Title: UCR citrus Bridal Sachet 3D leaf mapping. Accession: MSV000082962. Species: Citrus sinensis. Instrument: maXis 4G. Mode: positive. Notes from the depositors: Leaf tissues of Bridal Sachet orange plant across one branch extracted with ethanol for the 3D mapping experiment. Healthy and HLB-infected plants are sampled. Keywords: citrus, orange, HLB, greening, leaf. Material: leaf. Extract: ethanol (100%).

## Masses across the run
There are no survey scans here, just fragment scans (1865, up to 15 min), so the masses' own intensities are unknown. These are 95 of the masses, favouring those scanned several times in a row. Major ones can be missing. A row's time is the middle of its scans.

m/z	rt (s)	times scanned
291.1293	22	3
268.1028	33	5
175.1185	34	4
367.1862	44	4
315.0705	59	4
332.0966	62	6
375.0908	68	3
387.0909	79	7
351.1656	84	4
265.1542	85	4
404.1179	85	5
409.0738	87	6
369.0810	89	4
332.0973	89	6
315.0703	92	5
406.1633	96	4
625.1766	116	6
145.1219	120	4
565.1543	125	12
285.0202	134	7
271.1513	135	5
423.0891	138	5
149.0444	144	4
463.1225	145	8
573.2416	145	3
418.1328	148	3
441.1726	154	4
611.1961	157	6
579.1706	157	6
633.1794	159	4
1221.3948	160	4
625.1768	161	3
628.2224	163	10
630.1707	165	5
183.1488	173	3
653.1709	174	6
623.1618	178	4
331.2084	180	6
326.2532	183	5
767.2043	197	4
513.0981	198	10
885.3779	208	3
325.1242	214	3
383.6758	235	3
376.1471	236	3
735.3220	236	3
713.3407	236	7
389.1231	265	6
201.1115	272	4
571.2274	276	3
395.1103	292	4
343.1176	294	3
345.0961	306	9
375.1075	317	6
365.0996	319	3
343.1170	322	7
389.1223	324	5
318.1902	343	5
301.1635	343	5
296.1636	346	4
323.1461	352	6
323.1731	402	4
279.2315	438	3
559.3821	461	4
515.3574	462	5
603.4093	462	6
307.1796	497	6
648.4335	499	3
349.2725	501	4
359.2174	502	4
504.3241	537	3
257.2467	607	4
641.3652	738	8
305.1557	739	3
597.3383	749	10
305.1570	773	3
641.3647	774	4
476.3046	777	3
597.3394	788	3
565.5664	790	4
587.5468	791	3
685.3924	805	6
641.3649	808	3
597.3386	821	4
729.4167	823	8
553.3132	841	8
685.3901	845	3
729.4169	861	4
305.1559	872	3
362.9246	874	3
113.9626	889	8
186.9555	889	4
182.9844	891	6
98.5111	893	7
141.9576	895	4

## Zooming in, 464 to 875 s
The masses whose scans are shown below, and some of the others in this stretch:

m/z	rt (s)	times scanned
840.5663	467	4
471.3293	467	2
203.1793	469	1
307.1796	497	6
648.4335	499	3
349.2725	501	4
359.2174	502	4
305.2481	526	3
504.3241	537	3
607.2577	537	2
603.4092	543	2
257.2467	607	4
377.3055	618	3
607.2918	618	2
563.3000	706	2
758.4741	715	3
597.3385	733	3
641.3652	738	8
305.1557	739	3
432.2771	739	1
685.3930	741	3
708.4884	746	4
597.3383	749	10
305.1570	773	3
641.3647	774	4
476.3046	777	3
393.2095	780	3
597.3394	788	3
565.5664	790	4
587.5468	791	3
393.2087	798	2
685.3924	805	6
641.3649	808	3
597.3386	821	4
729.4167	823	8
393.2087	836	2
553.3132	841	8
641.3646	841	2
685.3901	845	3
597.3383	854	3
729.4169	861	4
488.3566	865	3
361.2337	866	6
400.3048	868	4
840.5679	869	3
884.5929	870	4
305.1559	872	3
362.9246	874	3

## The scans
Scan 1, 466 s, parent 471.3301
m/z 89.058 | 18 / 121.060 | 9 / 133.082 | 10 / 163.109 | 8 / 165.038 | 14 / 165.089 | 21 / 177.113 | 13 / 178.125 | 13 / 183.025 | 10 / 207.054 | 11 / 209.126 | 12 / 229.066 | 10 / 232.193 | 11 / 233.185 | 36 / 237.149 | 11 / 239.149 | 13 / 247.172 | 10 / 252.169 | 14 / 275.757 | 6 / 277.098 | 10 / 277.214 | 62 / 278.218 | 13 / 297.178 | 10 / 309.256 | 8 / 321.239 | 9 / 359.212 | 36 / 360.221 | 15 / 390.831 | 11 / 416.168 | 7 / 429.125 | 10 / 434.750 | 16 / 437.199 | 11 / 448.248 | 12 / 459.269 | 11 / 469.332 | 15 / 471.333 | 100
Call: Tentative composition C26H47O7+. Much of the strong signal is not assigned to this ion.

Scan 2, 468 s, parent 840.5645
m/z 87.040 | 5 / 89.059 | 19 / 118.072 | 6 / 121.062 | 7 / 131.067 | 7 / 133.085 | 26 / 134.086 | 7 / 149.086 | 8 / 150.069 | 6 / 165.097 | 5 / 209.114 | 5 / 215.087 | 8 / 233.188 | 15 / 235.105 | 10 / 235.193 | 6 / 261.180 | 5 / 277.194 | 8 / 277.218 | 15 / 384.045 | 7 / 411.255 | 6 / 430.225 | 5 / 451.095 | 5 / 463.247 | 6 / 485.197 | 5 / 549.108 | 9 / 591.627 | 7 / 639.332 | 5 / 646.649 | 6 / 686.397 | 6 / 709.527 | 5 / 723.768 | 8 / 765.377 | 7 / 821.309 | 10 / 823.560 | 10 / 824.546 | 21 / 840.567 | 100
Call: The ion is C42H82NO15+. This scan alone may not settle the call.

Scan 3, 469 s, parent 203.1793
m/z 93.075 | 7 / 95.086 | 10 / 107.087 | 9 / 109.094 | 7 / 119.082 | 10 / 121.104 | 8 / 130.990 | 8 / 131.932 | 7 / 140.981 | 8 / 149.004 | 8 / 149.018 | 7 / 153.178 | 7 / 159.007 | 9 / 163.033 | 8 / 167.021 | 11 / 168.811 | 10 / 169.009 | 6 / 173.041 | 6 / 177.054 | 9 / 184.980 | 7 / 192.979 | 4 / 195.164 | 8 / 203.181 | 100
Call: Tentative composition C15H23+. This scan alone may not settle the call.

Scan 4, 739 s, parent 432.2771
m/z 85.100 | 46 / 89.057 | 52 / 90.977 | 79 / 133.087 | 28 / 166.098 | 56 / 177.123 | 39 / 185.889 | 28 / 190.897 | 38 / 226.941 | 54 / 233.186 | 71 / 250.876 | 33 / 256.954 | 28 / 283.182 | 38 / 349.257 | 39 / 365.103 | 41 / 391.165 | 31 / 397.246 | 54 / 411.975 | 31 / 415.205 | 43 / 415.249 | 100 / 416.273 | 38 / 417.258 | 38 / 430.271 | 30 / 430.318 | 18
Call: Mass differences fit NH3 to 415.249. Fragments with one fitting formula: 85.100 C6H13+. Formula: undetermined. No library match.

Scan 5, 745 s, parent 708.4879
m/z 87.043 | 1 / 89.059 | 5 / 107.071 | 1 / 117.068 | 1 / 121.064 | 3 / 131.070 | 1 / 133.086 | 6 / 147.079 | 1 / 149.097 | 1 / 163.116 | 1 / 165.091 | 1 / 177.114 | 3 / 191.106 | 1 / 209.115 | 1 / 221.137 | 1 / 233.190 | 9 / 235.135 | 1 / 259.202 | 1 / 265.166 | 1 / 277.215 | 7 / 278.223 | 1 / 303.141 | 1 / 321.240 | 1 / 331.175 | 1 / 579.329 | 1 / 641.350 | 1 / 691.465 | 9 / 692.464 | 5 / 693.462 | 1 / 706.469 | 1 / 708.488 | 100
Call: The ion is C36H70NO12+. Confidence 0.98.
Assigned peaks:
- 87.043 C4H7O2+
- 89.059 C4H9O2+
- 107.071 C4H11O3+
- 117.068 C9H9+
- 121.064 C8H9O+
- 131.070 C6H11O3+
- 133.086 C6H13O3+
- 147.079 C10H11O+
- 165.091 C10H13O2+
- 191.106 C12H15O2+
- 209.115 C12H17O3+
- 221.137 C10H21O5+
- 233.190 C16H25O+
- 277.215 C18H29O2+
- 303.141 C14H23O7+
- 321.240 C20H33O3+
- 331.175 C16H27O7+
- 691.465 C36H67O12+ (NH3 lost)
- 708.488 C36H70NO12+ (precursor)

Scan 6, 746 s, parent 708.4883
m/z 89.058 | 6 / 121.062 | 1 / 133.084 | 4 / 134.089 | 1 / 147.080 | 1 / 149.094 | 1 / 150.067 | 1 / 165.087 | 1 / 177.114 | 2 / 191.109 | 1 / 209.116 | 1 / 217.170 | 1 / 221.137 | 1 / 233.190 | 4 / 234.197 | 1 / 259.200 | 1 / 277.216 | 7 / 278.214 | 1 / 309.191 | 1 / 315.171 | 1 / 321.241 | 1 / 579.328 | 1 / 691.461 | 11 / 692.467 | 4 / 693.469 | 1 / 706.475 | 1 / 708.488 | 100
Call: The ion is C36H70NO12+. Confidence 0.97.
Assigned peaks:
- 89.058 C4H9O2+
- 133.084 C6H13O3+
- 147.080 C10H11O+
- 149.094 C10H13O+
- 209.116 C12H17O3+
- 221.137 C10H21O5+
- 233.190 C16H25O+
- 277.216 C18H29O2+
- 309.191 C14H29O7+
- 315.171 C23H23O+
- 321.241 C20H33O3+
- 691.461 C36H67O12+ (NH3 lost)
- 708.488 C36H70NO12+ (precursor)

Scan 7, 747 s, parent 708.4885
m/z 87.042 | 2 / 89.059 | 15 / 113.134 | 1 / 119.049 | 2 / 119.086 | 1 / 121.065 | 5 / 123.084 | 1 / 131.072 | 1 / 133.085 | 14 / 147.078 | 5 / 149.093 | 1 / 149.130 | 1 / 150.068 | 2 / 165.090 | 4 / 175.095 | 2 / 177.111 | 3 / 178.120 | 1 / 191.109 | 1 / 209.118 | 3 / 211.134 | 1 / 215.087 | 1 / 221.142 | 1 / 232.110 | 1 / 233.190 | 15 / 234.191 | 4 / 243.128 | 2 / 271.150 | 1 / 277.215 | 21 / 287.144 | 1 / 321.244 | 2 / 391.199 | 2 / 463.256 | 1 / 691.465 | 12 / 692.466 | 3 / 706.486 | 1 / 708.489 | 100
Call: Likely formula C36H66O12 ([M+NH4]+, ion C36H70NO12+). Confidence 0.95.
Assigned peaks:
- 89.059 C4H9O2+
- 119.049 C8H7O+
- 119.086 C9H11+
- 121.065 C8H9O+
- 133.085 C6H13O3+
- 165.090 C10H13O2+
- 175.095 C8H15O4+
- 177.111 C8H17O4+
- 209.118 C12H17O3+
- 232.110 C17H14N+
- 233.190 C16H25O+
- 277.215 C18H29O2+
- 287.144 C21H19O+
- 463.256 C22H39O10+
- 691.465 C36H67O12+ (NH3 lost)
Chance of each structure for C36H66O12 [M+NH4]+:
- Octoxynol-11, CC(C)(C)CC(C)(C)c1ccc(OCCOCCOCCOCCOCCOCCOCCOCCOCCOCCOCCO)cc1: 0.57
- CCCCCCCCc1ccc(OCCOCCOCCOCCOCCOCCOCCOCCOCCOCCOCCO)cc1: 0.08
- none of these: 0.35

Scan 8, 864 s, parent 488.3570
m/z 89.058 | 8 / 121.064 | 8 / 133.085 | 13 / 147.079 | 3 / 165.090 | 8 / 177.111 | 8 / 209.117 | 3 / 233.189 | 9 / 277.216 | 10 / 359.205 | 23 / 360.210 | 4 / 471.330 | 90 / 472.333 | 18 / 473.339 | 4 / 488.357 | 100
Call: [M+NH4]+ of C26H46O7, probably CC(C)(C)CC(C)(C)c1ccc(OCCOCCOCCOCCOCCOCCO)cc1. Confidence 0.77.
Assigned peaks:
- 121.064 C8H9O+
- 165.090 C10H13O2+
- 233.189 C16H25O+ (piece *CCOc1ccc(C(C)(C)CC(C)(C)C)cc1)
- 359.205 C18H31O7+ (piece *c1ccc(OCCOCCOCCOCCOCCOCCO)cc1)
- 471.330 C26H47O7+ (NH3 lost)
- 488.357 C26H50NO7+ (precursor)
Chance of each structure for C26H46O7 [M+NH4]+:
- CC(C)(C)CC(C)(C)c1ccc(OCCOCCOCCOCCOCCOCCO)cc1: 0.77
- none of these: 0.23

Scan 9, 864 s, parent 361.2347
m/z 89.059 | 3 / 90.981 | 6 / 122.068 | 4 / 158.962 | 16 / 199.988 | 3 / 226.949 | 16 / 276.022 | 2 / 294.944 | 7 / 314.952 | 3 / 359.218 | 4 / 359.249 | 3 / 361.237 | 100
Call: Tentative composition C20H34NaO4+. This scan alone may not settle the call.

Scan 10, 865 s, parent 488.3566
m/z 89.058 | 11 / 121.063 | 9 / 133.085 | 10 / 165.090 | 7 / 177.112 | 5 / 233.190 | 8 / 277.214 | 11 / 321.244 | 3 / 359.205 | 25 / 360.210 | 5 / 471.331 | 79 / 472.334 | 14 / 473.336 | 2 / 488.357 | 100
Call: [M+NH4]+ of C26H46O7, probably CC(C)(C)CC(C)(C)c1ccc(OCCOCCOCCOCCOCCOCCO)cc1. Confidence 0.77.
Assigned peaks:
- 121.063 C8H9O+
- 165.090 C10H13O2+
- 233.190 C16H25O+ (piece *CCOc1ccc(C(C)(C)CC(C)(C)C)cc1)
- 359.205 C18H31O7+ (piece *c1ccc(OCCOCCOCCOCCOCCOCCO)cc1)
- 471.331 C26H47O7+ (NH3 lost)
- 488.357 C26H50NO7+ (precursor)
Chance of each structure for C26H46O7 [M+NH4]+:
- CC(C)(C)CC(C)(C)c1ccc(OCCOCCOCCOCCOCCOCCO)cc1: 0.77
- none of these: 0.23

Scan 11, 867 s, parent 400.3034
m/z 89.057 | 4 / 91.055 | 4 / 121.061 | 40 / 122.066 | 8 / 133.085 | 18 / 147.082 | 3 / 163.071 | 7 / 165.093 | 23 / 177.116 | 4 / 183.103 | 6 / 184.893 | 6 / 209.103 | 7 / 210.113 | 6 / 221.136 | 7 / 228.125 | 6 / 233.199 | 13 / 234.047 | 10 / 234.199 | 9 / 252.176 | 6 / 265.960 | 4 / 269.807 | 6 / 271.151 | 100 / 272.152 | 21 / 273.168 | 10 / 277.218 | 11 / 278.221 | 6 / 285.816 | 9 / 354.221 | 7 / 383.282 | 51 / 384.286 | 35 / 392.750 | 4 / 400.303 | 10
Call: [M+NH4]+ of C22H38O5; best candidate, uncertain: Triton X-45(n=4), CC(C)(C)CC(C)(C)c1ccc(OCCOCCOCCOCCO)cc1. This scan alone may not settle the call. Confidence 0.59.
Assigned peaks:
- 91.055 C7H7+
- 210.113 C11H16NO3+
- 271.151 C14H23O5+ (C8H19N lost)
- 273.168 C14H25O5+ (C8H17N lost)
- 400.303 C22H42NO5+ (precursor)
Chance of each structure for C22H38O5 [M+NH4]+:
- Triton X-45(n=4), CC(C)(C)CC(C)(C)c1ccc(OCCOCCOCCOCCO)cc1: 0.59
- none of these: 0.41

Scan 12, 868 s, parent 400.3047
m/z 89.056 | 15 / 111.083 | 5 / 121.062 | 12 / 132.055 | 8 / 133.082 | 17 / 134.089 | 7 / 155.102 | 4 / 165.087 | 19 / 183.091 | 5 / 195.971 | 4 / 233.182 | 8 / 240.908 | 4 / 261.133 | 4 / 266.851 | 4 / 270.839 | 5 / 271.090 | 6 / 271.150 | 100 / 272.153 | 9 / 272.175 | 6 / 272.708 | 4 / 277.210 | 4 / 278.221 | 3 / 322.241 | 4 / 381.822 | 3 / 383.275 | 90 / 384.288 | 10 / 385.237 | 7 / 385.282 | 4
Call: The ion is C22H42NO5+. This scan alone may not settle the call. Much of the strong signal is not assigned to this ion.

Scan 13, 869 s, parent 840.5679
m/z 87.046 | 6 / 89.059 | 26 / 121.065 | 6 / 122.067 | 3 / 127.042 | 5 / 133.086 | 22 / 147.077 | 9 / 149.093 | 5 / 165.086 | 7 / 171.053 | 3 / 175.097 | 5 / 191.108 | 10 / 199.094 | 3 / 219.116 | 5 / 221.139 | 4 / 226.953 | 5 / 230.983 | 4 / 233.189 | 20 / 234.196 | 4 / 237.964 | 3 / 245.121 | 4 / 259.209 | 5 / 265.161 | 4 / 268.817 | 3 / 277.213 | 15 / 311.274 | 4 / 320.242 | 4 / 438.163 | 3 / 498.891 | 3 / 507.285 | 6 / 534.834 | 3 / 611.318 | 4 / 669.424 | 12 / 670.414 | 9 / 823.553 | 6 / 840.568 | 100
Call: The ion is C42H82NO15+. This scan alone may not settle the call. Confidence 0.92.
Assigned peaks:
- 89.059 C4H9O2+
- 121.065 C8H9O+
- 133.086 C6H13O3+
- 175.097 C8H15O4+
- 219.116 C17H15+
- 221.139 C10H21O5+
- 233.189 C16H25O+
- 277.213 C18H29O2+
- 311.274 C23H35+
- 320.242 C16H34NO5+
- 438.163 C17H28NO12+
- 840.568 C42H82NO15+ (precursor)

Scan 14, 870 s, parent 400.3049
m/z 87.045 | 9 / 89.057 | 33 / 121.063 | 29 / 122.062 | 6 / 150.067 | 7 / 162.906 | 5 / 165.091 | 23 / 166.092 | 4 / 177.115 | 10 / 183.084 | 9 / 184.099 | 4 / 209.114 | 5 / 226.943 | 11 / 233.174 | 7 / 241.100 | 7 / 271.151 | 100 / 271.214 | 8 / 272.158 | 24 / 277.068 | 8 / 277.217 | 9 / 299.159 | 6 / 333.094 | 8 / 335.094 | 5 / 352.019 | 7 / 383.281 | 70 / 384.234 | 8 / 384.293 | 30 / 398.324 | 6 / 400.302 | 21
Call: Tentative composition C22H42NO5+. Confidence 0.87.
Assigned peaks:
- 87.045 C4H7O2+
- 121.063 C8H9O+
- 165.091 C10H13O2+
- 233.174 C12H25O4+ (C10H17NO lost)
- 271.151 C14H23O5+ (C8H19N lost)
- 383.281 C22H39O5+ (NH3 lost)
- 400.302 C22H42NO5+ (precursor)

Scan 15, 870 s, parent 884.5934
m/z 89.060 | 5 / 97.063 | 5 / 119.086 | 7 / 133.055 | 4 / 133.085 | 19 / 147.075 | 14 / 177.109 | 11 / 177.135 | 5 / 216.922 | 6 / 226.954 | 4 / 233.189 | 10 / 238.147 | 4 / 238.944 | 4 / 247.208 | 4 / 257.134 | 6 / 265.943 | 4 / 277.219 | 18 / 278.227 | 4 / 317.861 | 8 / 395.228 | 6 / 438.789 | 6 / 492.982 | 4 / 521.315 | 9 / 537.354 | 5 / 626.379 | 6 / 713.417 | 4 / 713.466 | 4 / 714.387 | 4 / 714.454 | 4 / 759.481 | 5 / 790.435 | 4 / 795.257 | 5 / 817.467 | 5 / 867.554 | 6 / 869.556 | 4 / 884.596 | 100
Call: Fragments with one fitting formula: 147.075 C5H11N2O3+, 119.086 C9H11+, 89.060 C4H9O2+. Formula: undetermined. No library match.

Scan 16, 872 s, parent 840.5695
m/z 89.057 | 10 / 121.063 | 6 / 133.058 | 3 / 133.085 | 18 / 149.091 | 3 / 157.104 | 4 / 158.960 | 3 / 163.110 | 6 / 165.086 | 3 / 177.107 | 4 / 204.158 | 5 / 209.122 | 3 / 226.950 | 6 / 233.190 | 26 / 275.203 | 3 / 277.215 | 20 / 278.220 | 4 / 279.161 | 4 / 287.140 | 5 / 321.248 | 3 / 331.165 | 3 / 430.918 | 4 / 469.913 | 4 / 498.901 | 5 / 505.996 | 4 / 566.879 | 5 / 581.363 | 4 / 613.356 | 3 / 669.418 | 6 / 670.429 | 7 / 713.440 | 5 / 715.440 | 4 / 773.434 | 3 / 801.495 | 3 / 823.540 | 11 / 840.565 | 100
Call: The ion is C42H82NO15+. This scan alone may not settle the call. Confidence 0.92.
Assigned peaks:
- 121.063 C8H9O+
- 133.085 C6H13O3+
- 163.110 C11H15O+
- 204.158 C10H22NO3+
- 233.190 C16H25O+
- 277.215 C18H29O2+
- 287.140 C21H19O+
- 331.165 C23H23O2+
- 670.429 C32H64NO13+ (C10H18O2 lost)
- 715.440 C34H67O15+ (C8H15N lost)
- 823.540 C42H79O15+ (NH3 lost)
- 840.565 C42H82NO15+ (precursor)

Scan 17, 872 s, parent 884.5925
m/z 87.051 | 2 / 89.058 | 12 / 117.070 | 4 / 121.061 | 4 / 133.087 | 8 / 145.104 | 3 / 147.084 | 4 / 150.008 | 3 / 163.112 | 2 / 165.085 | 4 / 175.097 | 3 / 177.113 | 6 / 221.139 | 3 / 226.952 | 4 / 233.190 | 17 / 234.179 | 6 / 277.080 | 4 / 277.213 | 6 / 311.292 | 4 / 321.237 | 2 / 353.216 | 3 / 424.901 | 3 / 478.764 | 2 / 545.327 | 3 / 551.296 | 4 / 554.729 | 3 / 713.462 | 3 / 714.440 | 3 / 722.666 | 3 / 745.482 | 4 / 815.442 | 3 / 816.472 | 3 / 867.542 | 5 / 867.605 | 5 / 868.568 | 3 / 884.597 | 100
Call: Fragments with one fitting formula: 117.070 C9H9+, 89.058 C4H9O2+. Formula: undetermined. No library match.

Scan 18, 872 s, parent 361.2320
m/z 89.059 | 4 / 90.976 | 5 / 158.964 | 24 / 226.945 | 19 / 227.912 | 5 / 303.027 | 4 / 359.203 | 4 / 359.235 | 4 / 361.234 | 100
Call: Tentative composition C20H34NaO4+. This scan alone may not settle the call.

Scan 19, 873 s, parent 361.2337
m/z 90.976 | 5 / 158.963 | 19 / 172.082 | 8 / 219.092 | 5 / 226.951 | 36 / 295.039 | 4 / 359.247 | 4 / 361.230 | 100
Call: Tentative composition C20H34NaO4+. This scan alone may not settle the call.

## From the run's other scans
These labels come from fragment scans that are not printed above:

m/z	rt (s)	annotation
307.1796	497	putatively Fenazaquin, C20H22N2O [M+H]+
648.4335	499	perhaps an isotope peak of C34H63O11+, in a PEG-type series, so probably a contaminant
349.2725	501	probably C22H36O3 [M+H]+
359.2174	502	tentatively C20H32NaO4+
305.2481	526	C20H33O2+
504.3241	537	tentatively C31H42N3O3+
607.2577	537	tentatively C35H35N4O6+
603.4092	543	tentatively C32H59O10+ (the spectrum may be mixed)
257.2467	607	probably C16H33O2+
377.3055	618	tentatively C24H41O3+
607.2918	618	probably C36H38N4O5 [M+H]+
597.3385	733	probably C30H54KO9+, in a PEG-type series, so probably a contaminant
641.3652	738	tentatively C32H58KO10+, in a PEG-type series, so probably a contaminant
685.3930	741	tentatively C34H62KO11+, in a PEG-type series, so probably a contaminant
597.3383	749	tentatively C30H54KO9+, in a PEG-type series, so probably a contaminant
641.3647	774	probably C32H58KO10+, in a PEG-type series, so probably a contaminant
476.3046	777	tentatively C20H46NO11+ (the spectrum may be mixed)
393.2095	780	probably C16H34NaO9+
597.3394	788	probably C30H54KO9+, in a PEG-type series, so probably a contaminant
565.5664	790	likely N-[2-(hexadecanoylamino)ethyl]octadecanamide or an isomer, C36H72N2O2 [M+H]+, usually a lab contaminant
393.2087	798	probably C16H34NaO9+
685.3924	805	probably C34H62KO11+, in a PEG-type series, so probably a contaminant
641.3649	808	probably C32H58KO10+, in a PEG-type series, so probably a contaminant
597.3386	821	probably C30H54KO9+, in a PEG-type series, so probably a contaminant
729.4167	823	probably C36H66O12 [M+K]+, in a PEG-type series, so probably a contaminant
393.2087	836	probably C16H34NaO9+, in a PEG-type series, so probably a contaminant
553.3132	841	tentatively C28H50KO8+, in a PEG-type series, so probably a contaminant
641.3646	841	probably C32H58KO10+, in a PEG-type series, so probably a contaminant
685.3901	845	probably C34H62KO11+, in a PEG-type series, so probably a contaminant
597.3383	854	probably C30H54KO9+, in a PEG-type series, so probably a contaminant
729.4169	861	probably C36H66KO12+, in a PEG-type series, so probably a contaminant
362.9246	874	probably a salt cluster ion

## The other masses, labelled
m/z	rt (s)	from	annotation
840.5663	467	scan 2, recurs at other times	probably C42H82NO15+ (perhaps background, or a peak's tail)
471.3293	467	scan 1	tentatively C26H47O7+ (the spectrum may be mixed), in a PEG-type series, so probably a contaminant
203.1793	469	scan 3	tentatively C15H23+
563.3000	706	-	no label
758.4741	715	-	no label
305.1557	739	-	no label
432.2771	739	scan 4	no label
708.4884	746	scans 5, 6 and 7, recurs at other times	probably C36H66O12 [M+NH4]+ (perhaps background, or a peak's tail)
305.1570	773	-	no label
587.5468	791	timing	probably [M+Na]+ of the molecule that gives 565.5664 (likely N-[2-(hexadecanoylamino)ethyl]octadecanamide or an isomer), usually a lab contaminant
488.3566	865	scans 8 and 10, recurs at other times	likely CC(C)(C)CC(C)(C)c1ccc(OCCOCCOCCOCCOCCOCCO)cc1, C26H46O7 [M+NH4]+, usually a lab contaminant (perhaps background, or a peak's tail)
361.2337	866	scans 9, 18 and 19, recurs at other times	tentatively C20H34NaO4+ (perhaps background, or a peak's tail)
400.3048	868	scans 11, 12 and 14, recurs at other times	tentatively Triton X-45(n=4), C22H38O5 [M+NH4]+, usually a lab contaminant (perhaps background, or a peak's tail)
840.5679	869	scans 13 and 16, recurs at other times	probably C42H82NO15+ (perhaps background, or a peak's tail)
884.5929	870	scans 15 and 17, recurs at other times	no label (perhaps background, or a peak's tail)
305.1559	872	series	likely a PEG-type polymer or detergent, one of a series 44.026 Da apart in neutral mass

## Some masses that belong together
- At 790 s, 2 masses probably come from one molecule, likely N-[2-(hexadecanoylamino)ethyl]octadecanamide or an isomer (C36H72N2O2), usually a lab contaminant: 565.5664 [M+H]+ and 587.5468 [M+Na]+.